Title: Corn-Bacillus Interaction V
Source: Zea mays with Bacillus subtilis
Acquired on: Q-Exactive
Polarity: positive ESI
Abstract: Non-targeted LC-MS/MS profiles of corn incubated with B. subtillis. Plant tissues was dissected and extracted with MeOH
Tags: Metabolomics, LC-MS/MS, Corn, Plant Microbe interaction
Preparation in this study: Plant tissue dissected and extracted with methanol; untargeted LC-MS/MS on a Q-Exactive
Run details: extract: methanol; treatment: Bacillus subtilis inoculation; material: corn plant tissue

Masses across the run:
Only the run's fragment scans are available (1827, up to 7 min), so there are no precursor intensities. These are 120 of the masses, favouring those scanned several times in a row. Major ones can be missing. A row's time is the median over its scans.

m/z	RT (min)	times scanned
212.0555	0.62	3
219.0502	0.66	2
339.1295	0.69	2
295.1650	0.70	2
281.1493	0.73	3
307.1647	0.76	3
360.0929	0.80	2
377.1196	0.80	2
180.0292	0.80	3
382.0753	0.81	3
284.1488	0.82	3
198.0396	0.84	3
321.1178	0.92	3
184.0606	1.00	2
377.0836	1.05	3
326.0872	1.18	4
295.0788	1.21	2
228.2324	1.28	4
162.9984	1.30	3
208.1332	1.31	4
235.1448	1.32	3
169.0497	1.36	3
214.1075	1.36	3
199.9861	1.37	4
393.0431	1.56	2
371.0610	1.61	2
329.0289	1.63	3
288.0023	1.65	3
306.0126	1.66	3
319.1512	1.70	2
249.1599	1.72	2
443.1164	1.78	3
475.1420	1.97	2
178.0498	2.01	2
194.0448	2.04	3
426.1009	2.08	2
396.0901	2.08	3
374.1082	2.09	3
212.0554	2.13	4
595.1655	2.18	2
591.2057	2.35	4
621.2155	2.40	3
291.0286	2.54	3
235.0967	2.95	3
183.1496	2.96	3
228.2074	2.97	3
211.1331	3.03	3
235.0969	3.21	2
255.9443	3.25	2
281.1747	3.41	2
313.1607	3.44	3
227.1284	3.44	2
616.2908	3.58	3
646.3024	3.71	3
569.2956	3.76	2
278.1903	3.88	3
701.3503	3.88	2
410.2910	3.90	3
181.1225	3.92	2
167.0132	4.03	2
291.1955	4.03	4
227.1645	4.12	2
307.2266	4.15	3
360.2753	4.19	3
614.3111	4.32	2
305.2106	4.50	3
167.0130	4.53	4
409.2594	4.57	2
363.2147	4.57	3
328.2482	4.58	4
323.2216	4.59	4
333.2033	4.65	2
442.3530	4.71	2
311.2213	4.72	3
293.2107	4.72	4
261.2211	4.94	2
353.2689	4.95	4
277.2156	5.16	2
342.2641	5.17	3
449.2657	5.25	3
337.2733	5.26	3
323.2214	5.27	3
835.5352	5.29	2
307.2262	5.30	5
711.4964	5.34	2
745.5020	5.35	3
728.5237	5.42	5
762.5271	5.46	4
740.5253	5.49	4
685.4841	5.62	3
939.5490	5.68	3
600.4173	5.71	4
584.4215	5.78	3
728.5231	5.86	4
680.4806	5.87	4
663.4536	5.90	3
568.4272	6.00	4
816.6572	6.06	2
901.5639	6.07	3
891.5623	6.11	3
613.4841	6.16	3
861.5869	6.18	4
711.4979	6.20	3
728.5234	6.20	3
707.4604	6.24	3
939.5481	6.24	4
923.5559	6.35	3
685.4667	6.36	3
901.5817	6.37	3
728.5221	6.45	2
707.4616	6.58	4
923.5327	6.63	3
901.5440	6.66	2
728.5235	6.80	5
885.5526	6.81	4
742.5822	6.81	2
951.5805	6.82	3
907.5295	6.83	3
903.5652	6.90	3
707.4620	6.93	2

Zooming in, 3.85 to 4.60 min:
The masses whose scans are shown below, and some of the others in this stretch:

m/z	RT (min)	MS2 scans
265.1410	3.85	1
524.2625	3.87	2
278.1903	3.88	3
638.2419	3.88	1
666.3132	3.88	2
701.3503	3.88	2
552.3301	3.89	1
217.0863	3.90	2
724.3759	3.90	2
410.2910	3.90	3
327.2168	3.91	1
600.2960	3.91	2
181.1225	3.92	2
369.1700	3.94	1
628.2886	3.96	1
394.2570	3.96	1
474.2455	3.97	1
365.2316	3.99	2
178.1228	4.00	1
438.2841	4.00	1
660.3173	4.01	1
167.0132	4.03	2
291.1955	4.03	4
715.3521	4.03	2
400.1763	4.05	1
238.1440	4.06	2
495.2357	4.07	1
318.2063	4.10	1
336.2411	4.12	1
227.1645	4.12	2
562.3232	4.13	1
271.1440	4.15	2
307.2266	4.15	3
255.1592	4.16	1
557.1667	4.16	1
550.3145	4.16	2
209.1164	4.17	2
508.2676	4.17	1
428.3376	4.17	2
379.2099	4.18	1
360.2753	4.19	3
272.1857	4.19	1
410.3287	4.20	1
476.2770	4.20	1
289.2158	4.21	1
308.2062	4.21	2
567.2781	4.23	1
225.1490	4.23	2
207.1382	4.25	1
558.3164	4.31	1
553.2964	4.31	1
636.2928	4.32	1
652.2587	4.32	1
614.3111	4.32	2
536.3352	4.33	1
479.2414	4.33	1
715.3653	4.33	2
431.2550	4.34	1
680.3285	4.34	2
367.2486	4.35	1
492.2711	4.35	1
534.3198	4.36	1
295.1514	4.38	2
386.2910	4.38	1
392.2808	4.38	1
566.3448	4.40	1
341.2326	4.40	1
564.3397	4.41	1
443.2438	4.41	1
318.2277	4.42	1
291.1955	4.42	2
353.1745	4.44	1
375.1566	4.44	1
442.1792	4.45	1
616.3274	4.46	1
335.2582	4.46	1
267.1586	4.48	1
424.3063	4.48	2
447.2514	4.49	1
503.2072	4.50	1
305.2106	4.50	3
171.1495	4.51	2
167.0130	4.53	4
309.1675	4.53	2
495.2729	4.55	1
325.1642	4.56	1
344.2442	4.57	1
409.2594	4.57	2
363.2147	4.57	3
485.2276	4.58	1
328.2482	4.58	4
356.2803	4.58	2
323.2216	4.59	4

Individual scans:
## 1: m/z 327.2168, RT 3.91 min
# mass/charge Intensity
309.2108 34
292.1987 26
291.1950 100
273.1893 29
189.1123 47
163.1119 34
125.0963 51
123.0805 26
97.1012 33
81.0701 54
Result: Likely formula C18H30O5 ([M+H]+, ion C18H31O5+).
Annotated peaks: 291.1950: C18H27O3+ | 189.1123: C9H17O4+ | 163.1119: C11H15O+ | 125.0963: C8H13O+ | 123.0805: C8H11O+ | 97.1012: C7H13+ | 81.0701: C6H9+

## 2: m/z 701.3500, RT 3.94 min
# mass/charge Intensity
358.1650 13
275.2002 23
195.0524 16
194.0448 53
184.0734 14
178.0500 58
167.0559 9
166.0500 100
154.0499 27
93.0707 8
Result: Candidate ion formulas, none certain: C40H47F2N4O5+ 0.55; C43H46FN4O4+ 0.41. Top candidate: [M+H]+ of C40H46F2N4O5. Assuming C40H47F2N4O5+: fragments: 358.1650 C20H24NO5+, 154.0499 C7H8NO3+. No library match.

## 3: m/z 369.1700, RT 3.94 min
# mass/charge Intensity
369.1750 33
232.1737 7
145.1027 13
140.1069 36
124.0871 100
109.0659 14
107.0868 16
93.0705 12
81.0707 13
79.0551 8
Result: Fragments with one fitting formula: 93.0705 C7H9+, 81.0707 C6H9+, 79.0551 C6H7+. Formula: undetermined. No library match.

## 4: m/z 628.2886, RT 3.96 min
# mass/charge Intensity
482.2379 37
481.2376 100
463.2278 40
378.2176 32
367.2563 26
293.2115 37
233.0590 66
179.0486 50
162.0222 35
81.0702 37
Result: Fragments with one fitting formula: 81.0702 C6H9+. Candidate ion formulas, none certain: C30H47NO11P+ 0.19. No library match.

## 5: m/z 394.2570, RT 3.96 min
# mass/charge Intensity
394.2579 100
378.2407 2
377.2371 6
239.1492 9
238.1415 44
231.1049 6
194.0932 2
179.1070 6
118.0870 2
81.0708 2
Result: Ion formula probably C20H37NNaO5+. This ion alone may not settle the call.
Annotated peaks: 394.2579: C20H37NNaO5+ precursor | 238.1415: C11H21NNaO3+ | 179.1070: C11H15O2+ | 118.0870: C5H12NO2+

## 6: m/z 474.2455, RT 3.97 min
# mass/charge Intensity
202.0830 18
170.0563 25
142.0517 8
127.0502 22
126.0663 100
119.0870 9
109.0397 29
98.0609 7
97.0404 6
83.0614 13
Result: Fragments with one fitting formula: 109.0397 C5H5N2O+, 98.0609 C5H8NO+, 97.0404 C4H5N2O+, 83.0614 C4H7N2+. Candidate ion formulas, none certain: C21H36N3O9+ 0.11. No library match.

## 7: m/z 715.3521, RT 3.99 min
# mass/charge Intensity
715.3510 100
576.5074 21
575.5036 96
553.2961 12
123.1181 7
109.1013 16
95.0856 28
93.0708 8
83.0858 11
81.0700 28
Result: Ion formula probably C33H56NaO15+. This ion alone may not settle the call.

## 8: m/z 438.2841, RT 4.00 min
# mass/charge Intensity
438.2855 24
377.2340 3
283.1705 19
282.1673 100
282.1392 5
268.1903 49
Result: Ion formula probably C22H41NNaO6+. This ion alone may not settle the call.
Annotated peaks: 438.2855: C22H41NNaO6+ precursor | 282.1673: C13H25NNaO4+ | 268.1903: C15H26NO3+

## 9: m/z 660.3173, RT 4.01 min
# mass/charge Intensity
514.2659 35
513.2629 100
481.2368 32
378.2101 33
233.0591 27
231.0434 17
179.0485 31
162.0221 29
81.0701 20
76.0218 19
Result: Fragments with one fitting formula: 81.0701 C6H9+. Formula: undetermined. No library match.

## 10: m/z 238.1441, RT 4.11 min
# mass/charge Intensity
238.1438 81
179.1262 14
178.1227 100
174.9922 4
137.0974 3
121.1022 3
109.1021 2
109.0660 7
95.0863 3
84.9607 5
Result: The ion is C13H20NO3+.
Annotated peaks: 238.1438: C13H20NO3+ precursor | 178.1227: C11H16NO+

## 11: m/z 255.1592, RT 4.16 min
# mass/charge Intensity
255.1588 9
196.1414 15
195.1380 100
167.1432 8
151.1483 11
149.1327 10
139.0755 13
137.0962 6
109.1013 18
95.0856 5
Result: Likely formula C14H22O4 ([M+H]+, ion C14H23O4+).
Annotated peaks: 255.1588: C14H23O4+ precursor | 195.1380: C12H19O2+ | 167.1432: C11H19O+ | 151.1483: C11H19+ | 149.1327: C11H17+ | 139.0755: C8H11O2+ | 137.0962: C9H13O+ | 109.1013: C8H13+ | 95.0856: C7H11+

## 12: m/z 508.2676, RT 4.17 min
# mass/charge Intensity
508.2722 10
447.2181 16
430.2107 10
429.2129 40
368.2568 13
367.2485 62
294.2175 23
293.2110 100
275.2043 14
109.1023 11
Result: Mass differences fit C2H8NO4P to 367.2485. Fragments with one fitting formula: 109.1023 C8H13+. Formula: undetermined. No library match.

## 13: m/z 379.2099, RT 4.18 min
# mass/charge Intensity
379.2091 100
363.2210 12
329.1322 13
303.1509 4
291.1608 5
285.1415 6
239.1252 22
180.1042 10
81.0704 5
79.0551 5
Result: Fragments with one fitting formula: 81.0704 C6H9+, 79.0551 C6H7+. Formula: undetermined. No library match.

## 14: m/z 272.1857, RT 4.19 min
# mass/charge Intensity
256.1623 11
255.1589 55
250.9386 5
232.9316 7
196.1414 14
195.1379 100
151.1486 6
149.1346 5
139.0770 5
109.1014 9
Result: Elutes with scan 11, and together they fit one molecule, C14H22O4, as [M+H]+ there and [M+NH4]+ here. So this ion is probably C14H26NO4+.
Annotated peaks: 255.1589: C14H23O4+ | 195.1379: C12H19O2+ | 151.1486: C11H19+ | 109.1014: C8H13+

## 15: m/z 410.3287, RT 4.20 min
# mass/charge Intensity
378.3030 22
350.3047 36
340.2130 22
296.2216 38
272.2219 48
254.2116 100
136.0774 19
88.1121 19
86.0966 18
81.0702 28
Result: Mass differences fit CH4O to 378.3030. Fragments with one fitting formula: 88.1121 C5H14N+, 86.0966 C5H12N+, 81.0702 C6H9+. Candidate ion formulas, none certain: C24H44NO4+ 0.28. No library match.

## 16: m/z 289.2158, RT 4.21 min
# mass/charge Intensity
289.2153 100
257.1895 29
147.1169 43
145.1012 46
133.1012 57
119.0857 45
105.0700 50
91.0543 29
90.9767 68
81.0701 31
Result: The ion is C19H29O2+.
Annotated peaks: 289.2153: C19H29O2+ precursor | 257.1895: C18H25O+ | 147.1169: C11H15+ | 145.1012: C11H13+ | 133.1012: C10H13+ | 119.0857: C9H11+ | 105.0700: C8H9+ | 91.0543: C7H7+ | 81.0701: C6H9+

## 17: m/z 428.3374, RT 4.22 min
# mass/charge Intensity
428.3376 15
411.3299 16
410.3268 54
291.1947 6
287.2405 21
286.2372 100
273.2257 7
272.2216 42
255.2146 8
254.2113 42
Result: Ion formula probably C24H46NO5+.
Annotated peaks: 428.3376: C24H46NO5+ precursor | 410.3268: C24H44NO4+ | 286.2372: C16H32NO3+ | 272.2216: C15H30NO3+ | 254.2113: C15H28NO2+

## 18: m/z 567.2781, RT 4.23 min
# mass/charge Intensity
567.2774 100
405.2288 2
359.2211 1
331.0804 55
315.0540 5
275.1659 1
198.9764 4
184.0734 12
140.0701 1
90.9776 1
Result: Ion formula probably C27H44NaO11+. A better scan would help confirm this.

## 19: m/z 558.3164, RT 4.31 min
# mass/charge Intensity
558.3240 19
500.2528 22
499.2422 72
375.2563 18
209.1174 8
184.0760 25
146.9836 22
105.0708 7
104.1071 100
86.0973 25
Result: Likely formula C26H50NO8P ([M+Na]+, ion C26H50NNaO8P+).
Annotated peaks: 499.2422: C23H41NaO8P+ | 209.1174: C12H17O3+ | 184.0760: C12H10NO+ | 146.9836: C4H4O4P+ | 105.0708: C8H9+ | 104.1071: C5H14NO+ | 86.0973: C5H12N+

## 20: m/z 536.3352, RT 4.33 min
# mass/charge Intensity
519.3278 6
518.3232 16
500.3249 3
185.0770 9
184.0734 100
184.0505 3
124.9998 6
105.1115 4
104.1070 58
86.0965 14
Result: Appears at about the same time as scan 19, and the two masses fit one molecule, C26H50NO8P, as [M+Na]+ there and [M+H]+ here. Tentatively the lipid LPC 18:2;O (C26H50NO8P, [M+H]+).
Annotated peaks: 518.3232: C26H49NO7P+ | 184.0734: C5H15NO4P+ | 124.9998: C2H6O4P+ | 104.1070: C5H14NO+ | 86.0965: C5H12N+

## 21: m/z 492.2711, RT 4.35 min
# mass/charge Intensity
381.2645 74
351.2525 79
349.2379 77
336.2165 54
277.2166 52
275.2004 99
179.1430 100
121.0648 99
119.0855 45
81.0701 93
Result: Tentatively the lipid LPE 18:3;O (C23H42NO8P, [M+H]+). A better scan would help confirm this.
Annotated peaks: 381.2645: C22H37O5+ | 351.2525: C21H35O4+ | 349.2379: C21H33O4+ | 336.2165: C19H30NO4+ | 277.2166: C18H29O2+ | 275.2004: C18H27O2+ | 179.1430: C12H19O+ | 121.0648: C8H9O+ | 119.0855: C9H11+ | 81.0701: C6H9+

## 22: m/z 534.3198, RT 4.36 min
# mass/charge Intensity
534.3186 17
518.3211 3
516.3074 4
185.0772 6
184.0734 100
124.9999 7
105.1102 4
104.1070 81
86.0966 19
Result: Probably PC 18:2, C26H48NO8P, as [M+H]+.
Annotated peaks: 534.3186: C26H49NO8P+ precursor | 516.3074: C26H47NO7P+ | 184.0734: C5H15NO4P+ | 124.9999: C2H6O4P+ | 104.1070: C5H14NO+ | 86.0966: C5H12N+

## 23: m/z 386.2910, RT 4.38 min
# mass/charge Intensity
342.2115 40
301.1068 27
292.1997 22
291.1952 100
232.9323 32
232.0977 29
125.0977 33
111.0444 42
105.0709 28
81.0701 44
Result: Ion formula probably C21H40NO5+. A better scan would help confirm this.
Annotated peaks: 291.1952: C18H27O3+ | 111.0444: C6H7O2+ | 105.0709: C8H9+ | 81.0701: C6H9+

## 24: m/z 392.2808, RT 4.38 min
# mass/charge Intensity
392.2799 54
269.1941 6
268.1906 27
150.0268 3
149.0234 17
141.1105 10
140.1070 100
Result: Candidate ion formulas, none certain: C23H38NO4+ 0.35. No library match.

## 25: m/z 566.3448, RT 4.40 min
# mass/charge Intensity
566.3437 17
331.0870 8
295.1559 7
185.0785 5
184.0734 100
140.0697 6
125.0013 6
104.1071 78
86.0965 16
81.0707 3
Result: Tentatively the lipid PC 19:1;O (C27H52NO9P, [M+H]+). A better scan would help confirm this.
Annotated peaks: 566.3437: C27H53NO9P+ precursor | 184.0734: C5H15NO4P+ | 140.0697: C7H10NO2+ | 104.1071: C5H14NO+ | 86.0965: C5H12N+

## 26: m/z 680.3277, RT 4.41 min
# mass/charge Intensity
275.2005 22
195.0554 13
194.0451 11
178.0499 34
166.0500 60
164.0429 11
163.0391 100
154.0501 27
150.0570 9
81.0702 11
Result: Fragments with one fitting formula: 81.0702 C6H9+. Formula: undetermined. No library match.

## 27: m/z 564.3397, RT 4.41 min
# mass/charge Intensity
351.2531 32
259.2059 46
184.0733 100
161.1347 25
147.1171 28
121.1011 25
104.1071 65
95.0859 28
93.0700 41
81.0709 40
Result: Fragments with one fitting formula: 147.1171 C11H15+, 121.1011 C9H13+, 104.1071 C5H14NO+, 95.0859 C7H11+, 93.0700 C7H9+, 81.0709 C6H9+. Formula: undetermined. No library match.

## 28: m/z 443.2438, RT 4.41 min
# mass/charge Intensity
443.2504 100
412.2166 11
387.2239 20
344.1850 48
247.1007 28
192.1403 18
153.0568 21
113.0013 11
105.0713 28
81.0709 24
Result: Fragments with one fitting formula: 81.0709 C6H9+. Formula: undetermined. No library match.

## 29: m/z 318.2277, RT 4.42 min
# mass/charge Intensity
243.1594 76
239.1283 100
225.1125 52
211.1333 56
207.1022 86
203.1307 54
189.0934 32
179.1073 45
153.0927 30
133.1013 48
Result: Formula: undetermined. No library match.

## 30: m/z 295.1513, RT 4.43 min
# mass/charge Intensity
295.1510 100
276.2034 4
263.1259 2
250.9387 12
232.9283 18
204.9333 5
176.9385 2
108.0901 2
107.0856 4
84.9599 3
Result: Likely formula C14H24O5 ([M+Na]+, ion C14H24NaO5+).

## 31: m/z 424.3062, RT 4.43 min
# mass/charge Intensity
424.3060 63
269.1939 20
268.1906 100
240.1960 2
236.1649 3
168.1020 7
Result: Candidate ion formulas, none certain: C24H42NO5+ 0.53. Assuming C24H42NO5+: peaks explained: 268.1906 C15H26NO3+, 168.1020 C9H14NO2+. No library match.

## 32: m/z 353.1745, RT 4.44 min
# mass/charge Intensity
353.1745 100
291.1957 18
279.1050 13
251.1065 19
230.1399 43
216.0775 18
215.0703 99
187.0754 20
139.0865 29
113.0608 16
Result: Ion formula probably C22H25O4+.
Annotated peaks: 353.1745: C22H25O4+ precursor | 251.1065: C17H15O2+ | 216.0775: C13H12O3+• | 215.0703: C13H11O3+ | 187.0754: C12H11O2+

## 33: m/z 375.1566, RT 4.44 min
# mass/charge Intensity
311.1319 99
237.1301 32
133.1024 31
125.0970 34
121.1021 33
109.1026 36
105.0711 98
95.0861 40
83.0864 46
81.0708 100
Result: Fragments with one fitting formula: 125.0970 C8H13O+, 121.1021 C9H13+, 95.0861 C7H11+, 83.0864 C6H11+, 81.0708 C6H9+. Formula: undetermined. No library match.

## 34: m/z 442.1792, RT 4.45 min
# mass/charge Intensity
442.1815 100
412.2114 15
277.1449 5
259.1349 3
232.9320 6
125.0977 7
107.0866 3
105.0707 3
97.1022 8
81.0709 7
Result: Fragments with one fitting formula: 107.0866 C8H11+, 105.0707 C8H9+, 97.1022 C7H13+, 81.0709 C6H9+. Formula: undetermined. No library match.

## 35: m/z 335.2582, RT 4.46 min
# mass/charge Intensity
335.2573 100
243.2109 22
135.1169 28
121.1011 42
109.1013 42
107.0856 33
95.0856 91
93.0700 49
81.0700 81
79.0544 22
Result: Tentatively the lipid MG 18:3 (C21H36O4, [M+H-H2O]+).
Annotated peaks: 335.2573: C21H35O3+ precursor | 243.2109: C18H27+ | 135.1169: C10H15+ | 121.1011: C9H13+ | 109.1013: C8H13+ | 107.0856: C8H11+ | 95.0856: C7H11+ | 93.0700: C7H9+ | 81.0700: C6H9+ | 79.0544: C6H7+

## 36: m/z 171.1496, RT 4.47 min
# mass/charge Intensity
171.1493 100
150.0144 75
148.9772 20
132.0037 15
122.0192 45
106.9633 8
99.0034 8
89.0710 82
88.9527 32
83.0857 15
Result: Ion formula probably C9H19N2O+. This spectrum alone may not be enough to confirm it.

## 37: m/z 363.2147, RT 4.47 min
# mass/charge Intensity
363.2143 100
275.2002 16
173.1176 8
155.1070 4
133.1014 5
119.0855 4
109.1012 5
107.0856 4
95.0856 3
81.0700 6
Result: Likely formula C19H32O5 ([M+Na]+, ion C19H32NaO5+). A better scan would help confirm this.
Annotated peaks: 363.2143: C19H32NaO5+ precursor | 275.2002: C18H27O2+ | 173.1176: C9H17O3+ | 155.1070: C9H15O2+ | 133.1014: C10H13+ | 119.0855: C9H11+ | 109.1012: C8H13+ | 107.0856: C8H11+ | 95.0856: C7H11+ | 81.0700: C6H9+

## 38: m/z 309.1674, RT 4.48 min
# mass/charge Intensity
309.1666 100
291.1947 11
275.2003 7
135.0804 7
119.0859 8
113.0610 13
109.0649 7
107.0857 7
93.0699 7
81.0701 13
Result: Likely formula C15H26O5 ([M+Na]+, ion C15H26NaO5+).

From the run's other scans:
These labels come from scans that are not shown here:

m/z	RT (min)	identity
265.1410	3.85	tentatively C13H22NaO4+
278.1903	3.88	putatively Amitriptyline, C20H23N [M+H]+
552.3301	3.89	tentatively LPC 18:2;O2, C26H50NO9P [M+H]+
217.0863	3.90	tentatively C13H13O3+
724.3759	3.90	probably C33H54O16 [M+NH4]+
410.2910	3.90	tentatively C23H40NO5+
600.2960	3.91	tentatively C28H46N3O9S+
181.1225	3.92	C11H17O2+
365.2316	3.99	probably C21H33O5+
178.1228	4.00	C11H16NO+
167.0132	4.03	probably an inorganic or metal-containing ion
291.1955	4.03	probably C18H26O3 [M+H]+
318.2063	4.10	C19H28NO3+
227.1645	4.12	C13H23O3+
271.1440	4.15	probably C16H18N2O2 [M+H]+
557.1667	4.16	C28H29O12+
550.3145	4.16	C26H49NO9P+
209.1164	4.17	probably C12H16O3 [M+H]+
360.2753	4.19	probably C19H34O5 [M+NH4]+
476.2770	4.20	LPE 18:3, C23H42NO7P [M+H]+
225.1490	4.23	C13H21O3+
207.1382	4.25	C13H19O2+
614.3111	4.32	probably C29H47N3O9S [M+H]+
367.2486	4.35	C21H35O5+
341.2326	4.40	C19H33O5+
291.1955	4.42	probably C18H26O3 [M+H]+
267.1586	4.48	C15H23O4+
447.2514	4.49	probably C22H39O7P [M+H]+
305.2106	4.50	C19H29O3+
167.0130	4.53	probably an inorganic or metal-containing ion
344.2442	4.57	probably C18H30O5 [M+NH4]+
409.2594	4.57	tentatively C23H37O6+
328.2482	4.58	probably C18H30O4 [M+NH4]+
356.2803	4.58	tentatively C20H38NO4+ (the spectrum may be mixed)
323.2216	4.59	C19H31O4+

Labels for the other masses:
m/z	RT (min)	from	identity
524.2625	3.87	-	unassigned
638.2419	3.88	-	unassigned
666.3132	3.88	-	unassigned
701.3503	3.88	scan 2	unassigned
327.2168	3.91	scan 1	probably C18H30O5 [M+H]+
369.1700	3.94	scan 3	unassigned
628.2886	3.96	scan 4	unassigned
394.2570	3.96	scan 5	tentatively C20H37NNaO5+
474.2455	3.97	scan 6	unassigned
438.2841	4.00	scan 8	tentatively C22H41NNaO6+
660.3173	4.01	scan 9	unassigned
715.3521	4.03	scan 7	tentatively C33H56NaO15+
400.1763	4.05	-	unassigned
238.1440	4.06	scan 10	C13H20NO3+
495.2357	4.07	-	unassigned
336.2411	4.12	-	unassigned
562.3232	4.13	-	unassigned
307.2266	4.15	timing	probably [M+H-2H2O]+ of the molecule that gives 360.2753 (C19H34O5)
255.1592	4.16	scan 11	probably C14H22O4 [M+H]+
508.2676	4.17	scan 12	unassigned
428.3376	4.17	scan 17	tentatively C24H46NO5+
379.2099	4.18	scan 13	unassigned
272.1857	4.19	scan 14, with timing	probably [M+NH4]+ of the molecule that gives 255.1592 (C14H22O4)
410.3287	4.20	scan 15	unassigned
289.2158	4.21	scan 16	C19H29O2+
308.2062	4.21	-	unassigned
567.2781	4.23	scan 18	tentatively C27H44NaO11+
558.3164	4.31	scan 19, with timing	probably [M+Na]+ of the molecule that gives 536.3352 (tentatively LPC 18:2;O)
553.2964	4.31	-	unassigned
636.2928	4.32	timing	probably [M+Na]+ of the molecule that gives 614.3111 (C29H47N3O9S)
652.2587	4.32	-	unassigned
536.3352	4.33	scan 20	tentatively LPC 18:2;O, C26H50NO8P [M+H]+
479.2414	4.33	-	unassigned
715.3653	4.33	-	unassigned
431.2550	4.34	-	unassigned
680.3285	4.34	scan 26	unassigned
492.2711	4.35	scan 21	tentatively LPE 18:3;O, C23H42NO8P [M+H]+
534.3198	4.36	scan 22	likely PC 18:2, C26H48NO8P [M+H]+
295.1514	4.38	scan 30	probably C14H24O5 [M+Na]+
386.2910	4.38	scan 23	tentatively C21H40NO5+
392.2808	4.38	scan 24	unassigned
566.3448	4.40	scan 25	tentatively PC 19:1;O, C27H52NO9P [M+H]+
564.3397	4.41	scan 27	unassigned
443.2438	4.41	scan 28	unassigned
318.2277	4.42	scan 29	unassigned
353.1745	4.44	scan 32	tentatively C22H25O4+
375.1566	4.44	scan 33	unassigned
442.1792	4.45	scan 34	unassigned
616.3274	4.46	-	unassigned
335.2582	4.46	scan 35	tentatively MG 18:3, C21H36O4 [M+H-H2O]+
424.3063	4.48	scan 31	unassigned
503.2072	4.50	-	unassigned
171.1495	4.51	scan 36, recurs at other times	tentatively C9H19N2O+ (perhaps background, or a peak's tail)
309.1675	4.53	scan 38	probably C15H26O5 [M+Na]+
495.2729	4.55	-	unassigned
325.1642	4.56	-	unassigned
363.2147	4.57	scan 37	probably C19H32O5 [M+Na]+
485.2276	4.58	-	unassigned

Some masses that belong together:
- At 4.16 min, 2 masses probably come from one molecule, C14H22O4: 255.1592 [M+H]+ and 272.1857 [M+NH4]+.
- At 4.19 min, 2 masses probably come from one molecule, C19H34O5: 360.2753 [M+NH4]+ and 307.2266 [M+H-2H2O]+.
- At 4.32 min, 2 masses probably come from one molecule, C29H47N3O9S: 614.3111 [M+H]+ and 636.2928 [M+Na]+.
- At 4.33 min, 2 masses probably come from one molecule, tentatively LPC 18:2;O (C26H50NO8P): 536.3352 [M+H]+ and 558.3164 [M+Na]+.